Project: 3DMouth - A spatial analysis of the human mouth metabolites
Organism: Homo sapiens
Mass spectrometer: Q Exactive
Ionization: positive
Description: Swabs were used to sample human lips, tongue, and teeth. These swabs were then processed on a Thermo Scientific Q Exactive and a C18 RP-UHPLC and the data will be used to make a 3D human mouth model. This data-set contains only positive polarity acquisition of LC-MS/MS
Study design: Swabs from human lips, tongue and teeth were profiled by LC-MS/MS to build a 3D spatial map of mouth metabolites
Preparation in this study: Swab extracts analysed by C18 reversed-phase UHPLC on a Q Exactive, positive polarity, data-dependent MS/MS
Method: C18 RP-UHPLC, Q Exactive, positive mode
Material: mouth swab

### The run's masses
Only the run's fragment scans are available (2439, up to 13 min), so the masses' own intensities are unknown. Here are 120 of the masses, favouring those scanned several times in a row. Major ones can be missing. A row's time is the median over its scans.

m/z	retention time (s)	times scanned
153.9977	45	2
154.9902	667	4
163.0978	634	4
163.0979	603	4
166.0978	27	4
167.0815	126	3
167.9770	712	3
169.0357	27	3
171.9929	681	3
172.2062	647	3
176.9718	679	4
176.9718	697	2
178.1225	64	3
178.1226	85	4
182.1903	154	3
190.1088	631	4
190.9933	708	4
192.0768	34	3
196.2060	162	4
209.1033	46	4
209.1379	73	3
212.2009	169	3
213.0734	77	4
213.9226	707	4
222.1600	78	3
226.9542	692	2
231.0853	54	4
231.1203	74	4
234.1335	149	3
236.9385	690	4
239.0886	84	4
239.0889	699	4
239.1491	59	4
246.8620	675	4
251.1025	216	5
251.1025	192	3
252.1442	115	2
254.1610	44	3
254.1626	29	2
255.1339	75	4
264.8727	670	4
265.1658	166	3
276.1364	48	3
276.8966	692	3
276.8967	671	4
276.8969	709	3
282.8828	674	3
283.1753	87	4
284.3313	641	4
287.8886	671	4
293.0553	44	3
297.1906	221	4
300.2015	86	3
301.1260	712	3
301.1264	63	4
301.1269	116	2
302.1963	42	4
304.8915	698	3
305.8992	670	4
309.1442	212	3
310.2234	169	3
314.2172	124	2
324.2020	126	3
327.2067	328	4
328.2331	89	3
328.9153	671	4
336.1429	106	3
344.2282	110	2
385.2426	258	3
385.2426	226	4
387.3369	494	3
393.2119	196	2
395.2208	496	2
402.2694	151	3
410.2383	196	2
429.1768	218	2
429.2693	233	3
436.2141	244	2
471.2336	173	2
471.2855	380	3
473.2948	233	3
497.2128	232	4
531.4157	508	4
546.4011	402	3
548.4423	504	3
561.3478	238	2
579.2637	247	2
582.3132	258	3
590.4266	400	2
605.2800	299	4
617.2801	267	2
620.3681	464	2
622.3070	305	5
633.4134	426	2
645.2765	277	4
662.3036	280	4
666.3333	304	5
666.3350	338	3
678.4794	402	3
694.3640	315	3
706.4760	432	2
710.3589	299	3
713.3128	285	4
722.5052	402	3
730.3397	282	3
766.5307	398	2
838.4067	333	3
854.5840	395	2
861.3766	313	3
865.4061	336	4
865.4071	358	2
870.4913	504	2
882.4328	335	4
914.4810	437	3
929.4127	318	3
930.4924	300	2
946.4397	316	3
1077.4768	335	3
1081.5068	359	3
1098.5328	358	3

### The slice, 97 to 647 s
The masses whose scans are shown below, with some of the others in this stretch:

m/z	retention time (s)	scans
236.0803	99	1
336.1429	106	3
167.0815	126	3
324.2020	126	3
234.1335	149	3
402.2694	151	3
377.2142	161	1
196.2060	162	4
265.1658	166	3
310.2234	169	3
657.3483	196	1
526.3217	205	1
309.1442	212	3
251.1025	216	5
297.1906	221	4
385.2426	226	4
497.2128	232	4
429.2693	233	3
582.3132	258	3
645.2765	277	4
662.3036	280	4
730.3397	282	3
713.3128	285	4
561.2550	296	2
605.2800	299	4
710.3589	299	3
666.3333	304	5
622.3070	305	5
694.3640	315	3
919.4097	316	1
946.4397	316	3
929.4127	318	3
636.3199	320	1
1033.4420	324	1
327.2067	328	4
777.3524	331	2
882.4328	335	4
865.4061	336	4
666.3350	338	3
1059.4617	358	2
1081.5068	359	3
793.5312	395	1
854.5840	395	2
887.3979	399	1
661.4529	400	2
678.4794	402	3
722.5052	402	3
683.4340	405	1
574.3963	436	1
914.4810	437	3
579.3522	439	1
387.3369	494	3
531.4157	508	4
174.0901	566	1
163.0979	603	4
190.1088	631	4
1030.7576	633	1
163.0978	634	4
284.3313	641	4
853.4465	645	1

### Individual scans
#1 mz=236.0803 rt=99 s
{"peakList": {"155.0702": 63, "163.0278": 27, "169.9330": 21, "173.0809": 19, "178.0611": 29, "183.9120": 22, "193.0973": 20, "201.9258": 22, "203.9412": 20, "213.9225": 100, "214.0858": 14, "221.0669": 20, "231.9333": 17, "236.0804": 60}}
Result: Not annotated.

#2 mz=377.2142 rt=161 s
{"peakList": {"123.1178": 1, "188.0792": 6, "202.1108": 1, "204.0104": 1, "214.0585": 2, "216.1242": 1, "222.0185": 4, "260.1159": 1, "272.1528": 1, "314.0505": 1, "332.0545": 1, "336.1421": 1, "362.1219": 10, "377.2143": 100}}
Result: The ion is C16H34NaO8+. This ion alone may not settle the call.

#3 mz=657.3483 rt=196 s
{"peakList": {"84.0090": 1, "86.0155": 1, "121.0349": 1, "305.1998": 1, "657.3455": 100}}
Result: C28H58KO14+; most likely C28H58O14 as [M+K]+. No structure assigned. (p = 0.78). Class: Organooxygen compounds. This ion alone may not settle the call.
Assigned peaks: 305.1998 = C15H29O6+; 657.3455 = C28H58KO14+ (precursor)

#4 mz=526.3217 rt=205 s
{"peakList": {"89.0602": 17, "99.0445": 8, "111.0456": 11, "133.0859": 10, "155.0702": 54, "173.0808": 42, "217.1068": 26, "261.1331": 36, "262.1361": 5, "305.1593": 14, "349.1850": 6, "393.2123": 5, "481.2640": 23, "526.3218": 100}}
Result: Ion formula probably C24H48NO11+. (p = 0.53).
Assigned peaks: 89.0602 = C4H9O2+; 99.0445 = C5H7O2+; 111.0456 = C6H7O2+; 261.1331 = C12H21O6+; 305.1593 = C14H25O7+; 349.1850 = C16H29O8+; 393.2123 = C18H33O9+; 481.2640 = C22H41O11+; 526.3218 = C24H48NO11+ (precursor)

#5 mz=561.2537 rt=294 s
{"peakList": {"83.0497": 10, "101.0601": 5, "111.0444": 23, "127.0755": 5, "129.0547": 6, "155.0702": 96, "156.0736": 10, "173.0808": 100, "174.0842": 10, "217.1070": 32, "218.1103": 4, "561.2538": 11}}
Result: Ion formula probably C26H41O13+. This ion alone may not settle the call. (p = 0.52).
Assigned peaks: 83.0497 = C5H7O+; 101.0601 = C5H9O2+; 111.0444 = C6H7O2+; 127.0755 = C7H11O2+; 129.0547 = C6H9O3+; 561.2538 = C26H41O13+ (precursor)

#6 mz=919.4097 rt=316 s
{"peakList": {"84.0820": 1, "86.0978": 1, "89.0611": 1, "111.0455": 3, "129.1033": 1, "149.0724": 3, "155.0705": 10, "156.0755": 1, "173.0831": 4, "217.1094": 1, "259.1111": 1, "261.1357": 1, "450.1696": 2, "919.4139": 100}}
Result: Fragments with one fitting formula: 89.0611 C4H9O2+, 86.0978 C5H12N+, 84.0820 C5H10N+.

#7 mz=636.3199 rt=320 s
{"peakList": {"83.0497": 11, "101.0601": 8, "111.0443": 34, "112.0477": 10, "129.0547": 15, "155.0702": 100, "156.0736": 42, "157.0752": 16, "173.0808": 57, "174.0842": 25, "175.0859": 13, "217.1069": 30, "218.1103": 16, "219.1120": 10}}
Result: Ion formula probably C29H50NO14+. This scan alone may not settle the call. (p = 0.69).
Assigned peaks: 83.0497 = C5H7O+; 101.0601 = C5H9O2+; 111.0443 = C6H7O2+; 129.0547 = C6H9O3+

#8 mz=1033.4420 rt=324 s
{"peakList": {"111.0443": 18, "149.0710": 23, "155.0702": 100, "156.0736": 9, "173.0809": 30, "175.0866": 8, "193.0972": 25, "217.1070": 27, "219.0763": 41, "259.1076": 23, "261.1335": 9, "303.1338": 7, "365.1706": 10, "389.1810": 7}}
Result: Ion formula probably C46H74NaO24+. This ion alone may not settle the call. (p = 0.68).
Assigned peaks: 111.0443 = C6H7O2+; 219.0763 = C14H12NaO+; 259.1076 = C17H16NaO+; 303.1338 = C19H20NaO2+; 365.1706 = C21H26NaO4+

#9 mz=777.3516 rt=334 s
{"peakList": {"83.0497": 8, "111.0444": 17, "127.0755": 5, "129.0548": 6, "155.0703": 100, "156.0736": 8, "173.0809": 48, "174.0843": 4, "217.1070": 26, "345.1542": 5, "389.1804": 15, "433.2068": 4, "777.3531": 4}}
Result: Ion formula probably C36H57O18+. This ion alone may not settle the call. (p = 0.69).
Assigned peaks: 83.0497 = C5H7O+; 111.0444 = C6H7O2+; 127.0755 = C7H11O2+; 129.0548 = C6H9O3+; 345.1542 = C16H25O8+; 433.2068 = C20H33O10+; 777.3531 = C36H57O18+ (precursor)

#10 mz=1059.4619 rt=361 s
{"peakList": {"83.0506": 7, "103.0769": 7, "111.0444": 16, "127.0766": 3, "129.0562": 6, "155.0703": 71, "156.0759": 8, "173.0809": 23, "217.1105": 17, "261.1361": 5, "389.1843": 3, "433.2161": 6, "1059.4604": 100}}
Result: C48H76NaO24+; most likely C48H76O24 as [M+Na]+. No structure assigned. This ion alone may not settle the call. (p = 0.72).
Assigned peaks: 83.0506 = C5H7O+; 103.0769 = C5H11O2+; 111.0444 = C6H7O2+; 127.0766 = C7H11O2+; 129.0562 = C6H9O3+; 261.1361 = C12H21O6+; 1059.4604 = C48H76NaO24+ (precursor)

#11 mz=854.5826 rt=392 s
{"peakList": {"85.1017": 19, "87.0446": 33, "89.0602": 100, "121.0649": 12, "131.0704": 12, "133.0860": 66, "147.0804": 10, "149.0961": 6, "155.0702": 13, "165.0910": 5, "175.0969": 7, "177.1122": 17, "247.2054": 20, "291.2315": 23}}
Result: Tentatively CCCCCCCCCc1ccc(OCCOCCOCCOCCOCCOCCOCCOCCOCCOCCOCCOCCOCCOCCO)cc1 or a related isomer (C43H80O15, [M+NH4]+). (p = 0.52).
Assigned peaks: 85.1017 = C6H13+; 87.0446 = C4H7O2+; 89.0602 = C4H9O2+; 121.0649 = C8H9O+; 131.0704 = C6H11O3+; 147.0804 = C10H11O+; 149.0961 = C10H13O+; 165.0910 = C10H13O2+; 175.0969 = C8H15O4+; 177.1122 = C8H17O4+; 247.2054 = C17H27O+; 291.2315 = C19H31O2+
Candidates for C43H80O15 [M+NH4]+, with the chance of each: CCCCCCCCCc1ccc(OCCOCCOCCOCCOCCOCCOCCOCCOCCOCCOCCOCCOCCOCCO)cc1: 33%; CCC(C)CCC(CC)c1ccc(OCCOCCOCCOCCOCCOCCOCCOCCOCCOCCOCCOCCOCCOCCO)cc1: 6%; CCCCCCC(C)(C)c1ccc(OCCOCCOCCOCCOCCOCCOCCOCCOCCOCCOCCOCCOCCOCCO)cc1: 4%; not listed: 57%

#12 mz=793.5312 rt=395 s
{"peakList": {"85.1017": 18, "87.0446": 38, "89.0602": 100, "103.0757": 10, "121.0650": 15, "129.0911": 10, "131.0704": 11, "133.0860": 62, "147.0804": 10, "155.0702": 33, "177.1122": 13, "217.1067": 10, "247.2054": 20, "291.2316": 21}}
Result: Tentatively CCCCCCCCCc1ccc(OCCOCCOCCOCCOCCOCCOCCOCCOCCOCCOCCOCCOCCO)cc1 or a related isomer (C41H76O14, [M+H]+). (p = 0.52). Class: Phenol ethers.
Assigned peaks: 85.1017 = C6H13+; 87.0446 = C4H7O2+; 89.0602 = C4H9O2+; 103.0757 = C5H11O2+; 121.0650 = C8H9O+; 129.0911 = C7H13O2+; 131.0704 = C6H11O3+; 147.0804 = C10H11O+; 177.1122 = C8H17O4+; 247.2054 = C17H27O+; 291.2316 = C19H31O2+
Candidates for C41H76O14 [M+H]+, with the chance of each: CCCCCCCCCc1ccc(OCCOCCOCCOCCOCCOCCOCCOCCOCCOCCOCCOCCOCCO)cc1: 31%; CCC(C)CCC(CC)c1ccc(OCCOCCOCCOCCOCCOCCOCCOCCOCCOCCOCCOCCOCCO)cc1: 5%; CCCCCCC(C)(C)c1ccc(OCCOCCOCCOCCOCCOCCOCCOCCOCCOCCOCCOCCOCCO)cc1: 3%; not listed: 61%

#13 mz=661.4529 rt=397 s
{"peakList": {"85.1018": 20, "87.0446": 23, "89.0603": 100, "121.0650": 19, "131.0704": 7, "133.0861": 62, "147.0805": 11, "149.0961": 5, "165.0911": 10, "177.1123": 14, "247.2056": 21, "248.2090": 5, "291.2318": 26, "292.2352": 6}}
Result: Tentatively CCCCCCCCCc1ccc(OCCOCCOCCOCCOCCOCCOCCOCCOCCOCCO)cc1 or a related isomer (C35H64O11, [M+H]+). (p = 0.52). Class: Phenol ethers.
Assigned peaks: 85.1018 = C6H13+; 87.0446 = C4H7O2+; 89.0603 = C4H9O2+; 121.0650 = C8H9O+; 131.0704 = C6H11O3+; 147.0805 = C10H11O+; 149.0961 = C10H13O+; 165.0911 = C10H13O2+; 177.1123 = C8H17O4+; 247.2056 = C17H27O+; 291.2318 = C19H31O2+
Candidates for C35H64O11 [M+H]+, with the chance of each: CCCCCCCCCc1ccc(OCCOCCOCCOCCOCCOCCOCCOCCOCCOCCO)cc1: 28%; CC(C)C(C)CC(C)(C)c1ccc(OCCOCCOCCOCCOCCOCCOCCOCCOCCOCCO)cc1: 7%; CCCCCCC(C)(C)c1ccc(OCCOCCOCCOCCOCCOCCOCCOCCOCCOCCO)cc1: 3%; CCC(C)CCC(CC)c1ccc(OCCOCCOCCOCCOCCOCCOCCOCCOCCOCCO)cc1: 3%; CC(C)CCCCCCc1ccc(OCCOCCOCCOCCOCCOCCOCCOCCOCCOCCO)cc1: 3%; not listed: 56%

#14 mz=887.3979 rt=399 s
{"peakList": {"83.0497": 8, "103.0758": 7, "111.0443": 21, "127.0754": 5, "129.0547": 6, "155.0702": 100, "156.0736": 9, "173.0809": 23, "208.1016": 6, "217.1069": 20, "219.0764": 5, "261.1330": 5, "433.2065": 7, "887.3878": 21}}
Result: C40H64NaO20+; most likely C40H64O20 as [M+Na]+. No structure assigned. This ion alone may not settle the call. (p = 0.76).
Assigned peaks: 83.0497 = C5H7O+; 103.0758 = C5H11O2+; 111.0443 = C6H7O2+; 127.0754 = C7H11O2+; 129.0547 = C6H9O3+; 219.0764 = C14H12NaO+; 887.3878 = C40H64NaO20+ (precursor)

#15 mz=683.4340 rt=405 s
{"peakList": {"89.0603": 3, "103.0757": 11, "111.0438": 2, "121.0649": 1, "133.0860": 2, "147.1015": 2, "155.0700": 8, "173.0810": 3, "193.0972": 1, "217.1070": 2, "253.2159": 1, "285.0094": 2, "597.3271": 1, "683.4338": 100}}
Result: Elutes with scan 13, and together they fit one molecule, C35H64O11, as [M+H]+ there and [M+Na]+ here. The ion is then C35H64NaO11+.
Assigned peaks: 89.0603 = C4H9O2+; 103.0757 = C5H11O2+; 121.0649 = C8H9O+; 147.1015 = C7H15O3+; 597.3271 = C29H50NaO11+; 683.4338 = C35H64NaO11+ (precursor)

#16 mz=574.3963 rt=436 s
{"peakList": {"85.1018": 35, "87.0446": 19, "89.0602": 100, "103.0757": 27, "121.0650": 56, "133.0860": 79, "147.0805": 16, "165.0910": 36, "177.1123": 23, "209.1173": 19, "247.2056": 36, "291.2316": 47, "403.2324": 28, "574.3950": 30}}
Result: Tentatively CCCCCCCCCc1ccc(OCCOCCOCCOCCOCCOCCOCCC(=O)O)cc1 or a related isomer (C30H52O9, [M+NH4]+). (p = 0.51).
Assigned peaks: 85.1018 = C6H13+; 87.0446 = C4H7O2+; 89.0602 = C4H9O2+; 103.0757 = C5H11O2+; 121.0650 = C8H9O+; 147.0805 = C10H11O+; 165.0910 = C10H13O2+; 177.1123 = C8H17O4+; 209.1173 = C12H17O3+; 247.2056 = C17H27O+; 291.2316 = C19H31O2+; 403.2324 = C20H35O8+; 574.3950 = C30H56NO9+ (precursor)
Candidates for C30H52O9 [M+NH4]+, with the chance of each: CCCCCCCCCc1ccc(OCCOCCOCCOCCOCCOCCOCCC(=O)O)cc1: 29%; CCCCCCCCCc1ccc(OCCOCCOCCOCCOCCOCCOCCOC=O)cc1 (in silico): 4%; not listed: 67%

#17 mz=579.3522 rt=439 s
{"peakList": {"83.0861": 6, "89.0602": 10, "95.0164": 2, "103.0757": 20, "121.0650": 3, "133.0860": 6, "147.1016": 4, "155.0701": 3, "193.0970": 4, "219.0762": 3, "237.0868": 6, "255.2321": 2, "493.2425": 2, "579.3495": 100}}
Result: Elutes with scan 16, and together they fit one molecule, C30H52O9, as [M+NH4]+ there and [M+Na]+ here. So this ion is probably C30H52NaO9+.
Assigned peaks: 83.0861 = C6H11+; 89.0602 = C4H9O2+; 103.0757 = C5H11O2+; 121.0650 = C8H9O+; 147.1016 = C7H15O3+; 255.2321 = C16H31O2+; 493.2425 = C24H38NaO9+; 579.3495 = C30H52NaO9+ (precursor)

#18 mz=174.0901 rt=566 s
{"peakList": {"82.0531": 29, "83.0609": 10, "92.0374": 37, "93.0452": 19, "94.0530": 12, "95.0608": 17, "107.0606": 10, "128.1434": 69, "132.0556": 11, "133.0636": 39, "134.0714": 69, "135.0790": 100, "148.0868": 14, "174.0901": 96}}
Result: No annotation.

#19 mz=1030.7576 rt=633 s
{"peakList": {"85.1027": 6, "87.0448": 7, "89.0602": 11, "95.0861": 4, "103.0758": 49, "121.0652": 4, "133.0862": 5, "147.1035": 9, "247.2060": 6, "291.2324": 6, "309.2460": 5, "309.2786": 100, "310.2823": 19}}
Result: Fragments with one fitting formula: 89.0602 C4H9O2+, 87.0448 C4H7O2+, 85.1027 C6H13+.

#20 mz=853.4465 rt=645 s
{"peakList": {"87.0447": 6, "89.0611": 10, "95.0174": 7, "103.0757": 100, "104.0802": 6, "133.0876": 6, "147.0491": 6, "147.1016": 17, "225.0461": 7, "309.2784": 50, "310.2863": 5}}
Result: Fragments with one fitting formula: 89.0611 C4H9O2+, 87.0447 C4H7O2+.

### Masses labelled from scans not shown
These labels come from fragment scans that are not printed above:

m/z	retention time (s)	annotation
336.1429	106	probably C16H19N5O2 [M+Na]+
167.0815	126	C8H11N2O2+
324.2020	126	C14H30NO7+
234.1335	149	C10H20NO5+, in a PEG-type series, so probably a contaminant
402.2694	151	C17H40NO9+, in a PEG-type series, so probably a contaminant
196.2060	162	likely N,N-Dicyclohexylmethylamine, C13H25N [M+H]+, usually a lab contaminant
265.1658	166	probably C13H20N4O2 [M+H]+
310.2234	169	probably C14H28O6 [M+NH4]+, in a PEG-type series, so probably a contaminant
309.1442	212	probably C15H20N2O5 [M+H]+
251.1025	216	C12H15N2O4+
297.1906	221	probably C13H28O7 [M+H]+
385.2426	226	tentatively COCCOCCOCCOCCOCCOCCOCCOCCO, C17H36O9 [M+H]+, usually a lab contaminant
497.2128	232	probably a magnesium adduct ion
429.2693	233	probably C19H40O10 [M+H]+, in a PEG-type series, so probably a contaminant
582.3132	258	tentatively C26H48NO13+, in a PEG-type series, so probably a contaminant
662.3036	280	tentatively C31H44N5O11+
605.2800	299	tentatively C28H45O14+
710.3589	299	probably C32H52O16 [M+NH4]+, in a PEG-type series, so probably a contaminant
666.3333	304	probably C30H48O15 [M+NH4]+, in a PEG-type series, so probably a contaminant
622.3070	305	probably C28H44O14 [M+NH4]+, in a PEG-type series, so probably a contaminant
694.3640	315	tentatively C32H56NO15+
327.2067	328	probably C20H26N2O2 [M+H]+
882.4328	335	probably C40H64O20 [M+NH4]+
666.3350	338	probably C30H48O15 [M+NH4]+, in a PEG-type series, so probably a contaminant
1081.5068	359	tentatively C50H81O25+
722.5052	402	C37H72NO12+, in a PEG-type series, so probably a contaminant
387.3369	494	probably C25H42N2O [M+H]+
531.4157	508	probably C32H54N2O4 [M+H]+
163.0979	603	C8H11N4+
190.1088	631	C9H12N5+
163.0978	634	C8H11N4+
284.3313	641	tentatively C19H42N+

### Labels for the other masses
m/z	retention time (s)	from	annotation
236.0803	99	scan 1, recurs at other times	unknown (perhaps background, or a peak's tail)
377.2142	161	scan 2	probably C16H34NaO8+
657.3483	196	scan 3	probably C28H58O14 [M+K]+
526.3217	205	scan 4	tentatively C24H48NO11+, in a PEG-type series, so probably a contaminant
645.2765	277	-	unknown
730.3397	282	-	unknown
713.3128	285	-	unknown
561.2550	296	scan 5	tentatively C26H41O13+
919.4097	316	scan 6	unknown
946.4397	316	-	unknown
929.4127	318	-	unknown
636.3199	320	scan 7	tentatively C29H50NO14+
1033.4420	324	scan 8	tentatively C46H74NaO24+
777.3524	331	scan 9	tentatively C36H57O18+
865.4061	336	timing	probably [M+H]+ of the molecule that gives 882.4328 (C40H64O20)
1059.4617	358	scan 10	probably C48H76O24 [M+Na]+
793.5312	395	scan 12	tentatively CCCCCCCCCc1ccc(OCCOCCOCCOCCOCCOCCOCCOCCOCCOCCOCCOCCOCCO)cc1 or an isomer, C41H76O14 [M+H]+, usually a lab contaminant
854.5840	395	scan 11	tentatively CCCCCCCCCc1ccc(OCCOCCOCCOCCOCCOCCOCCOCCOCCOCCOCCOCCOCCOCCO)cc1 or an isomer, C43H80O15 [M+NH4]+, usually a lab contaminant
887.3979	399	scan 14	probably C40H64O20 [M+Na]+
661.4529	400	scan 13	tentatively CCCCCCCCCc1ccc(OCCOCCOCCOCCOCCOCCOCCOCCOCCOCCO)cc1 or an isomer, C35H64O11 [M+H]+, usually a lab contaminant
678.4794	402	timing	probably [M+NH4]+ of the molecule that gives 661.4529 (C35H64O11), usually a lab contaminant
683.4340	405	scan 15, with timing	probably [M+Na]+ of the molecule that gives 661.4529 (C35H64O11), usually a lab contaminant
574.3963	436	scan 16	tentatively CCCCCCCCCc1ccc(OCCOCCOCCOCCOCCOCCOCCC(=O)O)cc1 or an isomer, C30H52O9 [M+NH4]+, usually a lab contaminant
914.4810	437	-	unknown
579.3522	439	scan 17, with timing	probably [M+Na]+ of the molecule that gives 574.3963 (C30H52O9), usually a lab contaminant
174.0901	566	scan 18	unknown
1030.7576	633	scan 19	unknown
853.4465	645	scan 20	unknown

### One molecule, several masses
- At 335 s, 2 masses probably come from one molecule, C40H64O20: 882.4328 [M+NH4]+ and 865.4061 [M+H]+.
- At 400 s, 3 masses probably come from one molecule, tentatively CCCCCCCCCc1ccc(OCCOCCOCCOCCOCCOCCOCCOCCOCCOCCO)cc1 or an isomer (C35H64O11), usually a lab contaminant: 661.4529 [M+H]+, 683.4340 [M+Na]+ and 678.4794 [M+NH4]+.
- At 436 s, 2 masses probably come from one molecule, tentatively CCCCCCCCCc1ccc(OCCOCCOCCOCCOCCOCCOCCC(=O)O)cc1 or an isomer (C30H52O9), usually a lab contaminant: 574.3963 [M+NH4]+ and 579.3522 [M+Na]+.